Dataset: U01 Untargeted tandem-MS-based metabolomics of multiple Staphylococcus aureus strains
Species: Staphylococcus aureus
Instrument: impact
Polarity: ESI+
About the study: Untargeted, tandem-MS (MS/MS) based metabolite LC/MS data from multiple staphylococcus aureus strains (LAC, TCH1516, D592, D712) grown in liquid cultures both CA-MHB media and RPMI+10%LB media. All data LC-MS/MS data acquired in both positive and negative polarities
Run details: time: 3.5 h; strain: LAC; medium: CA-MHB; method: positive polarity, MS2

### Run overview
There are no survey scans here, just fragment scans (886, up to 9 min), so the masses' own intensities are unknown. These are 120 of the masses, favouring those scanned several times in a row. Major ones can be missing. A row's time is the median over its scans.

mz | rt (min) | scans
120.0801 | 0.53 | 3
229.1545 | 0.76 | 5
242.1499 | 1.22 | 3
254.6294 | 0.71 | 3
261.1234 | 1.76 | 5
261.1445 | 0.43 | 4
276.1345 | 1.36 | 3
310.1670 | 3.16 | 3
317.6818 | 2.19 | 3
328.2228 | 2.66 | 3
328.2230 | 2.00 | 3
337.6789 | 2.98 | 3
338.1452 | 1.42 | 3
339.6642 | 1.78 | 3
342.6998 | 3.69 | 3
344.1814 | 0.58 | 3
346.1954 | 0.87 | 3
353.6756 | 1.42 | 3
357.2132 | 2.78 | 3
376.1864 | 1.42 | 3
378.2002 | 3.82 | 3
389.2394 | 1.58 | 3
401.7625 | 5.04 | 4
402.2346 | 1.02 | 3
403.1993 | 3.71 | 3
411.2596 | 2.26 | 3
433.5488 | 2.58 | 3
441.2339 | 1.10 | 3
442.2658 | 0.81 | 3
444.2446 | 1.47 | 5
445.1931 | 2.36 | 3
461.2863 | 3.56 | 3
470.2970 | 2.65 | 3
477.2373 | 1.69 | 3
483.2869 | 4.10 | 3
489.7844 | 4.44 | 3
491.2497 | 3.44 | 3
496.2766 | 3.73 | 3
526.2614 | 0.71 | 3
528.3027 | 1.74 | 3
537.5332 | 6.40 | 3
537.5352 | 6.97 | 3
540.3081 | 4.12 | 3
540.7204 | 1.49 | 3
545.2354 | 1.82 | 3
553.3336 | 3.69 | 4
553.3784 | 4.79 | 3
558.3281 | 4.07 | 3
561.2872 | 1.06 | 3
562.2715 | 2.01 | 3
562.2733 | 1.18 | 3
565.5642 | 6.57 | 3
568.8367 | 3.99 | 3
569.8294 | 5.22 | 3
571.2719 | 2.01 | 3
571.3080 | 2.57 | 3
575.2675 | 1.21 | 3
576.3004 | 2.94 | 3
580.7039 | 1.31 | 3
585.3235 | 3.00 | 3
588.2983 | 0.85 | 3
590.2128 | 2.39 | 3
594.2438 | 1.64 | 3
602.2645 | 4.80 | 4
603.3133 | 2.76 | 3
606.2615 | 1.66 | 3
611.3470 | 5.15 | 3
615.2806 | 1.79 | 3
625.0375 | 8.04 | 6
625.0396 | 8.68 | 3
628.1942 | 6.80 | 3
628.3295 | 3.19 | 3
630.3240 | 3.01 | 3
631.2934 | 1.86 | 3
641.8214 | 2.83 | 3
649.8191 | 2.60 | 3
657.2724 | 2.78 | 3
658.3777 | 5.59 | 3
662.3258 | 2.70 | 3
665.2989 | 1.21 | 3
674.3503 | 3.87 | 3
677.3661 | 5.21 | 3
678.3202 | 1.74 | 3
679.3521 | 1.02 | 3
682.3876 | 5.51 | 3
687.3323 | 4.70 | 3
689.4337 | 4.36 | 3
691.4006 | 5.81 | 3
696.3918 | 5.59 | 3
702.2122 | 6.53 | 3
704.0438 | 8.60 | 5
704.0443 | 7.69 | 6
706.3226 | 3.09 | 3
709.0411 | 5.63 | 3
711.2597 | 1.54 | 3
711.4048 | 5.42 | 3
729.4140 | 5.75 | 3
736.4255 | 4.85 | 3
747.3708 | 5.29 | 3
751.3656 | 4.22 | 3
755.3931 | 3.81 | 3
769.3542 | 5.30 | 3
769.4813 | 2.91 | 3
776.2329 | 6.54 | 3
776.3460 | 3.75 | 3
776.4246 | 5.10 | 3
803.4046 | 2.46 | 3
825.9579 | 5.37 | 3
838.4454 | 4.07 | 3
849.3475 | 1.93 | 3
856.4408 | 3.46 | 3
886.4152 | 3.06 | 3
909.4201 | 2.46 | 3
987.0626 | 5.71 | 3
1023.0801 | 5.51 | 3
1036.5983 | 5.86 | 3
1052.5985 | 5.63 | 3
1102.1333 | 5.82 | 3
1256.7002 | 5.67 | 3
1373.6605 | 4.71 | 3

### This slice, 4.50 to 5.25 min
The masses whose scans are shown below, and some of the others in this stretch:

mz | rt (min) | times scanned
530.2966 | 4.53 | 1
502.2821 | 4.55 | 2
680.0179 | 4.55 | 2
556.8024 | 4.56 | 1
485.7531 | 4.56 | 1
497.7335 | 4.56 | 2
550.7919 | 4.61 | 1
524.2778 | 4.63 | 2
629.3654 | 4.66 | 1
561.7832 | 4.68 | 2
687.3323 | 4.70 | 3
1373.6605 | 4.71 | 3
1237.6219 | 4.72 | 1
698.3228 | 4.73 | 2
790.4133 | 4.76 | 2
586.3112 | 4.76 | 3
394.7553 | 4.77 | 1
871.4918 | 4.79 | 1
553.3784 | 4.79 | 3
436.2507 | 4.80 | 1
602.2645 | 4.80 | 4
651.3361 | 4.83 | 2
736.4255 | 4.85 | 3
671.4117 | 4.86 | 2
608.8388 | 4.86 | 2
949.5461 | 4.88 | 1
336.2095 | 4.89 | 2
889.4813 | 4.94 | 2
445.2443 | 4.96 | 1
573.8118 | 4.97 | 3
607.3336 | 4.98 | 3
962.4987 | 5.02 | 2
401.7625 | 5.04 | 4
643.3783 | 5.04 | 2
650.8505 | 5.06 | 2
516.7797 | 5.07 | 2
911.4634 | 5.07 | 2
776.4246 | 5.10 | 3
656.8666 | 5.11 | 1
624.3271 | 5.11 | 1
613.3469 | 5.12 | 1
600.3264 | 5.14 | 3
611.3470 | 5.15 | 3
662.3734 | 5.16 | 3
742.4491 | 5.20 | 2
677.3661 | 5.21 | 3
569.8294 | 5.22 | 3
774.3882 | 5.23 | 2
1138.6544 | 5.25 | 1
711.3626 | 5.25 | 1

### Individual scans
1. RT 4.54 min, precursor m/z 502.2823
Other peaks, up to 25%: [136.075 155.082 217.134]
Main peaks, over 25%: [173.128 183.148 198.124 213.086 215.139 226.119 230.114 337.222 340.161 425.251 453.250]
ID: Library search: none. No confident formula.

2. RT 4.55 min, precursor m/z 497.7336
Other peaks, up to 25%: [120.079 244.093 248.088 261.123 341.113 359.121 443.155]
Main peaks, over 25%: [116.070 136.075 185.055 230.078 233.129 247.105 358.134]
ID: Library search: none. No confident formula. By mass alone: 116.070 C5H10NO2+.

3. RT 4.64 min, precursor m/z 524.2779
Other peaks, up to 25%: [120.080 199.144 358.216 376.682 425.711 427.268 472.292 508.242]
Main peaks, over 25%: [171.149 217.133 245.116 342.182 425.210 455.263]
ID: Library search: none. No confident formula. By mass alone: 171.149 C9H19N2O+, 120.080 C8H10N+.

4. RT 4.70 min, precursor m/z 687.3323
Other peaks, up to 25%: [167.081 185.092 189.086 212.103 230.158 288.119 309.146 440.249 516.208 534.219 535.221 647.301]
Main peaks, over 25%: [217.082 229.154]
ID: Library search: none. No confident formula.

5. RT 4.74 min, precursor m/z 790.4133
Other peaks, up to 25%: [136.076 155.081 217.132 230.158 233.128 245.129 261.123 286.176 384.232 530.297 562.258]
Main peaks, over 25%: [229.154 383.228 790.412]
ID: Likely CCC(C)C(NC(=O)C1CCCN1C(=O)CNC(=O)C1CCCN1C(=O)C(Cc1ccccc1)NC(=O)C1CCCN1C(=O)C(N)Cc1ccc(O)cc1)C(=O)O or a close isomer (C41H55N7O9, [M+H]+).
Assigned peaks:
790.412 C41H56N7O9+ (precursor)
261.123 C14H17N2O3+
245.129 C14H17N2O2+
233.128 C13H17N2O2+
229.154 C11H21N2O3+
217.132 C13H17N2O+
155.081 C7H11N2O2+
136.076 C8H10NO+

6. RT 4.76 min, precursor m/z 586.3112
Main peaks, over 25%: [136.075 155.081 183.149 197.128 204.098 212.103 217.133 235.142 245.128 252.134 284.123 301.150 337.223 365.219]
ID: Ion formula probably C26H44N5O10+. The call may need more than this one scan.
Assigned peaks:
284.123 C12H18N3O5+
252.134 C12H18N3O3+
245.128 C14H17N2O2+
235.142 C13H19N2O2+
217.133 C13H17N2O+
204.098 C7H14N3O4+
197.128 C10H17N2O2+
183.149 C10H19N2O+
155.081 C7H11N2O2+
136.075 C8H10NO+

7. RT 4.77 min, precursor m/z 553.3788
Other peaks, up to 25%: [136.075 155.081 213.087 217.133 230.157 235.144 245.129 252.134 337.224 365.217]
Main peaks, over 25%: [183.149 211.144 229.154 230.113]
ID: Ion C28H50N5O6+, likely [M+H]+ of C28H49N5O6; structure open. The selected precursor is its M+1 isotope peak.

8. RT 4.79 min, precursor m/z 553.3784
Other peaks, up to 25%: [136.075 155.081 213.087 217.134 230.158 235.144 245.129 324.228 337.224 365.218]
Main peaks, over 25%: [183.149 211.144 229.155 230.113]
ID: Ion C28H50N5O6+, likely [M+H]+ of C28H49N5O6; structure open. The selected precursor is its M+1 isotope peak.

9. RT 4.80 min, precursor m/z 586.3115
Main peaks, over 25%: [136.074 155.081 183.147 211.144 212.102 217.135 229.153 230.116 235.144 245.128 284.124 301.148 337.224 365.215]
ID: Ion formula probably C26H44N5O10+. The call may need more than this one scan.
Assigned peaks:
337.224 C17H29N4O3+
245.128 C14H17N2O2+
235.144 C13H19N2O2+
230.116 C14H16NO2+
229.153 C11H21N2O3+
212.102 C9H14N3O3+
211.144 C11H19N2O2+
183.147 C10H19N2O+
155.081 C7H11N2O2+
136.074 C8H10NO+

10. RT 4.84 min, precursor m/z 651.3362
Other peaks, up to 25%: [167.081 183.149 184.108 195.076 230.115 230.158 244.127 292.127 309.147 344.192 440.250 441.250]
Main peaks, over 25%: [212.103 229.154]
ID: Ion C30H47N6O10+, likely [M+H]+ of C30H46N6O10; structure open. This scan alone may not settle the call.
Assigned peaks:
292.127 C14H18N3O4+
244.127 C10H18N3O4+
229.154 C11H21N2O3+
212.103 C9H14N3O3+
195.076 C9H11N2O3+
183.149 C10H19N2O+
167.081 C8H11N2O2+

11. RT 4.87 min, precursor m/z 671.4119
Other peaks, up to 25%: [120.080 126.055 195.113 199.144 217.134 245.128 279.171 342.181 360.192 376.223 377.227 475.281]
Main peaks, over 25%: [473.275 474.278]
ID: [M+H]+ of C35H54N6O7; a weak lead is CC(C)CC(NC(=O)C(Cc1ccccc1)NC(=O)C1CCCN1C(=O)C1CCCN1C(=O)C(NC(=O)C(N)C(C)C)C(C)C)C(=O)O or something close to it. Likely class: Polypeptides.
Assigned peaks:
473.275 C25H37N4O5+
245.128 C14H17N2O2+
217.134 C13H17N2O+

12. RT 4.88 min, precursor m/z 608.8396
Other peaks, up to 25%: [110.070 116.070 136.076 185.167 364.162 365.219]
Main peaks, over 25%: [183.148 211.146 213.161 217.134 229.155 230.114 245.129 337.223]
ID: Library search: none. No confident formula. By mass alone: 136.076 C8H10NO+, 116.070 C5H10NO2+.

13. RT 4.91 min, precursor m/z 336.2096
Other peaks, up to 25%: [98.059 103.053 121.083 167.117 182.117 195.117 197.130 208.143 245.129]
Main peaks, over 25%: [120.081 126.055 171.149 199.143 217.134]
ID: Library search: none. Tentative formulas, best first: C18H30N3OS+, score 0.15. By mass alone: 120.081 C8H10N+.

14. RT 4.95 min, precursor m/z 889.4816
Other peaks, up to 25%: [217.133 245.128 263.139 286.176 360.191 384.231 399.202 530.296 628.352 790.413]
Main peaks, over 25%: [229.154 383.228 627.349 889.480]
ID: [M+H]+ of C46H64N8O10; a weak lead is CCC(C)C(NC(=O)C1CCCN1C(=O)CNC(=O)C1CCCN1C(=O)C(Cc1ccccc1)NC(=O)C1CCCN1C(=O)C(Cc1ccc(O)cc1)NC(=O)C(N)C(C)C)C(=O)O or something close to it. Likely class: Carboxylic acids and derivatives.
Chance of each structure for C46H64N8O10 [M+H]+:
CCC(C)C(NC(=O)C1CCCN1C(=O)CNC(=O)C1CCCN1C(=O)C(Cc1ccccc1)NC(=O)C1CCCN1C(=O)C(Cc1ccc(O)cc1)NC(=O)C(N)C(C)C)C(=O)O, p=0.38
something else, p=0.62
Assigned peaks:
889.480 C46H65N8O10+ (precursor)
263.139 C14H19N2O3+
229.154 C11H21N2O3+
217.133 C13H17N2O+

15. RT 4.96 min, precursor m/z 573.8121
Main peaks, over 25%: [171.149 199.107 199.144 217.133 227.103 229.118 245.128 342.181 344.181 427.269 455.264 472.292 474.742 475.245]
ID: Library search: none. No confident formula.

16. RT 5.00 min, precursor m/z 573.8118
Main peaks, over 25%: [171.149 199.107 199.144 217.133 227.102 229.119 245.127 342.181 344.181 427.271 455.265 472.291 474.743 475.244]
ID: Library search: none. No confident formula.

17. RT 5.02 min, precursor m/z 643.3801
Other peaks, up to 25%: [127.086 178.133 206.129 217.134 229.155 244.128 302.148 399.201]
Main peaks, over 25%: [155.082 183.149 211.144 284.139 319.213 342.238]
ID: Ion C33H51N6O7+, likely [M+H]+ of C33H50N6O7; structure open. Likely class: Polypeptides.
Chance of each structure for C33H50N6O7 [M+H]+:
CCC(C)C(NC(=O)C(NC(=O)C1CCCN1C(=O)C(Cc1ccccc1)NC(=O)C1CCCN1C(=O)CN)C(C)CC)C(=O)O, p=0.09
CCC(C)C(NC(=O)C1CCCN1C(=O)C(Cc1ccccc1)NC(=O)C1CCCN1C(=O)CN)C(=O)NC(CC(C)C)C(=O)O, p=0.03
something else, p=0.88
Assigned peaks:
399.201 C21H27N4O4+
342.238 C17H32N3O4+
302.148 C16H20N3O3+
284.139 C16H18N3O2+
244.128 C10H18N3O4+
229.155 C11H21N2O3+
217.134 C13H17N2O+
211.144 C11H19N2O2+
206.129 C11H16N3O+
183.149 C10H19N2O+
178.133 C10H16N3+
155.082 C7H11N2O2+
127.086 C6H11N2O+

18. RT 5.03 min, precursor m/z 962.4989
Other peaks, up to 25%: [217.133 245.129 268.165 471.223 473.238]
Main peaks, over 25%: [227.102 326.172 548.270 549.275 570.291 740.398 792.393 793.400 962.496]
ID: Ion C48H68N9O12+, likely [M+H]+ of C48H67N9O12; structure open. Likely class: Carboxylic acids and derivatives.
Chance of each structure for C48H67N9O12 [M+H]+:
CC(NC(=O)C(N)C(C)C)C(=O)N1CCCC1C(=O)NC(Cc1ccccc1)C(=O)N1CCCC1C(=O)NC(CCC(=O)O)C(=O)NC(C(=O)NC(Cc1ccccc1)C(=O)NCC(=O)O)C(C)C (in silico), p=0.14
something else, p=0.86
Assigned peaks:
962.496 C48H68N9O12+ (precursor)
268.165 C13H22N3O3+
217.133 C13H17N2O+

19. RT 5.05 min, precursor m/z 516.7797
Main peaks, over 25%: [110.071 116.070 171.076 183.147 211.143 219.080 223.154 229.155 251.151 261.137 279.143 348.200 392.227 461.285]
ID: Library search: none. No confident formula. By mass alone: 116.070 C5H10NO2+.

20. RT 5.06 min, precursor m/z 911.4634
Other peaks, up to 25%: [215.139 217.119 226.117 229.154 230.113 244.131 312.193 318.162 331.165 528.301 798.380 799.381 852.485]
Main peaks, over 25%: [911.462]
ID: Ion C46H64N8NaO10+, likely [M+Na]+ of C46H64N8O10; structure open. Likely class: Carboxylic acids and derivatives. This ion alone may not settle the call.

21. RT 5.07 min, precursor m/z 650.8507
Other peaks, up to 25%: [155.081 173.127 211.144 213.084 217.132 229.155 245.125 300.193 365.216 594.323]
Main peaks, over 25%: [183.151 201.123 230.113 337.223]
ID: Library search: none. No confident formula.

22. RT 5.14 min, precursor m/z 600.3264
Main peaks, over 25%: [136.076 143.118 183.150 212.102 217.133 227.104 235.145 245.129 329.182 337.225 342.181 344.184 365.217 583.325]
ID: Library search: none. No confident formula. By mass alone: 143.118 C7H15N2O+, 136.076 C8H10NO+.

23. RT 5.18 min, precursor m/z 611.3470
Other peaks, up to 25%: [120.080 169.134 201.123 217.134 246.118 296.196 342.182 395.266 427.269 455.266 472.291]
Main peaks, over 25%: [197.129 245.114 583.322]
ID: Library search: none. No confident formula. By mass alone: 169.134 C9H17N2O+, 120.080 C8H10N+.

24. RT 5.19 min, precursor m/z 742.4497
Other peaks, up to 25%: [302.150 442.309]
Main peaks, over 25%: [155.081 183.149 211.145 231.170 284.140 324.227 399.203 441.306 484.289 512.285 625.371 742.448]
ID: [M+H]+ of C38H59N7O8; a weak lead is CCC(C)C(NC(=O)C(NC(=O)C1CCCN1C(=O)C(Cc1ccccc1)NC(=O)C1CCCN1C(=O)CN)C(C)CC)C(=O)NC(C(=O)O)C(C)C or something close to it. Likely class: Polypeptides.
Chance of each structure for C38H59N7O8 [M+H]+:
CCC(C)C(NC(=O)C(NC(=O)C1CCCN1C(=O)C(Cc1ccccc1)NC(=O)C1CCCN1C(=O)CN)C(C)CC)C(=O)NC(C(=O)O)C(C)C, p=0.42
CCC(C)C(NC(=O)C1CCCN1C(=O)C(Cc1ccccc1)NC(=O)C1CCCN1C(=O)CN)C(=O)NC(CC(C)C)C(=O)NC(C(=O)O)C(C)C, p=0.12
something else, p=0.46
Assigned peaks:
742.448 C38H60N7O8+ (precursor)
512.285 C27H38N5O5+
324.227 C17H30N3O3+
231.170 C11H23N2O3+
211.145 C11H19N2O2+
183.149 C10H19N2O+
155.081 C7H11N2O2+

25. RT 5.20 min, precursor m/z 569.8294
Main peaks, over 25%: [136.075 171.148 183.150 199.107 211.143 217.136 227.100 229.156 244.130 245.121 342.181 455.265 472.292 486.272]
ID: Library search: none. No confident formula.

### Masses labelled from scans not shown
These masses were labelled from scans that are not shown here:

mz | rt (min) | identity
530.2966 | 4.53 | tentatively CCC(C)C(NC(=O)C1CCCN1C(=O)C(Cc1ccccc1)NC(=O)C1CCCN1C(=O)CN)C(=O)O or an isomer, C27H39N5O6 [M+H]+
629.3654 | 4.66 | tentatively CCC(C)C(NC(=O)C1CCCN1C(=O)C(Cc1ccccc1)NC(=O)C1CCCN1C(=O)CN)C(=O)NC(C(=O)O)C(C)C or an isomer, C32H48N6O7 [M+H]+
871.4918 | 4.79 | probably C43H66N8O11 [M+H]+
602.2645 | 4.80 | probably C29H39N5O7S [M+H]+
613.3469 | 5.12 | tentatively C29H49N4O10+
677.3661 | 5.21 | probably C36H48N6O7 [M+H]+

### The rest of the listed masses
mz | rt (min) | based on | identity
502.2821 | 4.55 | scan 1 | unknown
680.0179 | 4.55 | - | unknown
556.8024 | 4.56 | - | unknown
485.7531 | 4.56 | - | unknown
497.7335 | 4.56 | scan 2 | unknown
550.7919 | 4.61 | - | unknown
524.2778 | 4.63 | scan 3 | unknown
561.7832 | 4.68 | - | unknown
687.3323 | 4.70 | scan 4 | unknown
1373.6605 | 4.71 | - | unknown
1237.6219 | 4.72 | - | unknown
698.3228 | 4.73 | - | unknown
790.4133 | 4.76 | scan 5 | likely CCC(C)C(NC(=O)C1CCCN1C(=O)CNC(=O)C1CCCN1C(=O)C(Cc1ccccc1)NC(=O)C1CCCN1C(=O)C(N)Cc1ccc(O)cc1)C(=O)O or an isomer, C41H55N7O9 [M+H]+
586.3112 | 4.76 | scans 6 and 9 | tentatively C26H44N5O10+
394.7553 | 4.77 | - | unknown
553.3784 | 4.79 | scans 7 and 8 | perhaps an isotope peak of C28H50N5O6+
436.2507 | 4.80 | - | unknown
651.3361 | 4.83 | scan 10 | probably C30H46N6O10 [M+H]+
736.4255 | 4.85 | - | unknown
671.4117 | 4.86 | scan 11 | tentatively CC(C)CC(NC(=O)C(Cc1ccccc1)NC(=O)C1CCCN1C(=O)C1CCCN1C(=O)C(NC(=O)C(N)C(C)C)C(C)C)C(=O)O or an isomer, C35H54N6O7 [M+H]+
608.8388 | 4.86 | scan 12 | unknown
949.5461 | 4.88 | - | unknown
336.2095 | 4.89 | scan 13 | unknown
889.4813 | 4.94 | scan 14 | tentatively CCC(C)C(NC(=O)C1CCCN1C(=O)CNC(=O)C1CCCN1C(=O)C(Cc1ccccc1)NC(=O)C1CCCN1C(=O)C(Cc1ccc(O)cc1)NC(=O)C(N)C(C)C)C(=O)O or an isomer, C46H64N8O10 [M+H]+
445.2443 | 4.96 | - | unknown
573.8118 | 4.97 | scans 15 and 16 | unknown
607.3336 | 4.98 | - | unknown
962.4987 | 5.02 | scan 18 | probably C48H67N9O12 [M+H]+
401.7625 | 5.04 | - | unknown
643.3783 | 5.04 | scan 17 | probably C33H50N6O7 [M+H]+
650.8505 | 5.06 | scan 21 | unknown
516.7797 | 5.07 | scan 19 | unknown
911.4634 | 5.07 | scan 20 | probably C46H64N8O10 [M+Na]+
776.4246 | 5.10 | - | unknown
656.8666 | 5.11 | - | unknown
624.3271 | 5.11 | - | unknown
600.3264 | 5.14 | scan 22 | unknown
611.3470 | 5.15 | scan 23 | unknown
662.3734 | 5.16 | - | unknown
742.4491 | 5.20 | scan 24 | tentatively CCC(C)C(NC(=O)C(NC(=O)C1CCCN1C(=O)C(Cc1ccccc1)NC(=O)C1CCCN1C(=O)CN)C(C)CC)C(=O)NC(C(=O)O)C(C)C or an isomer, C38H59N7O8 [M+H]+
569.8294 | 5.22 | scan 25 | unknown
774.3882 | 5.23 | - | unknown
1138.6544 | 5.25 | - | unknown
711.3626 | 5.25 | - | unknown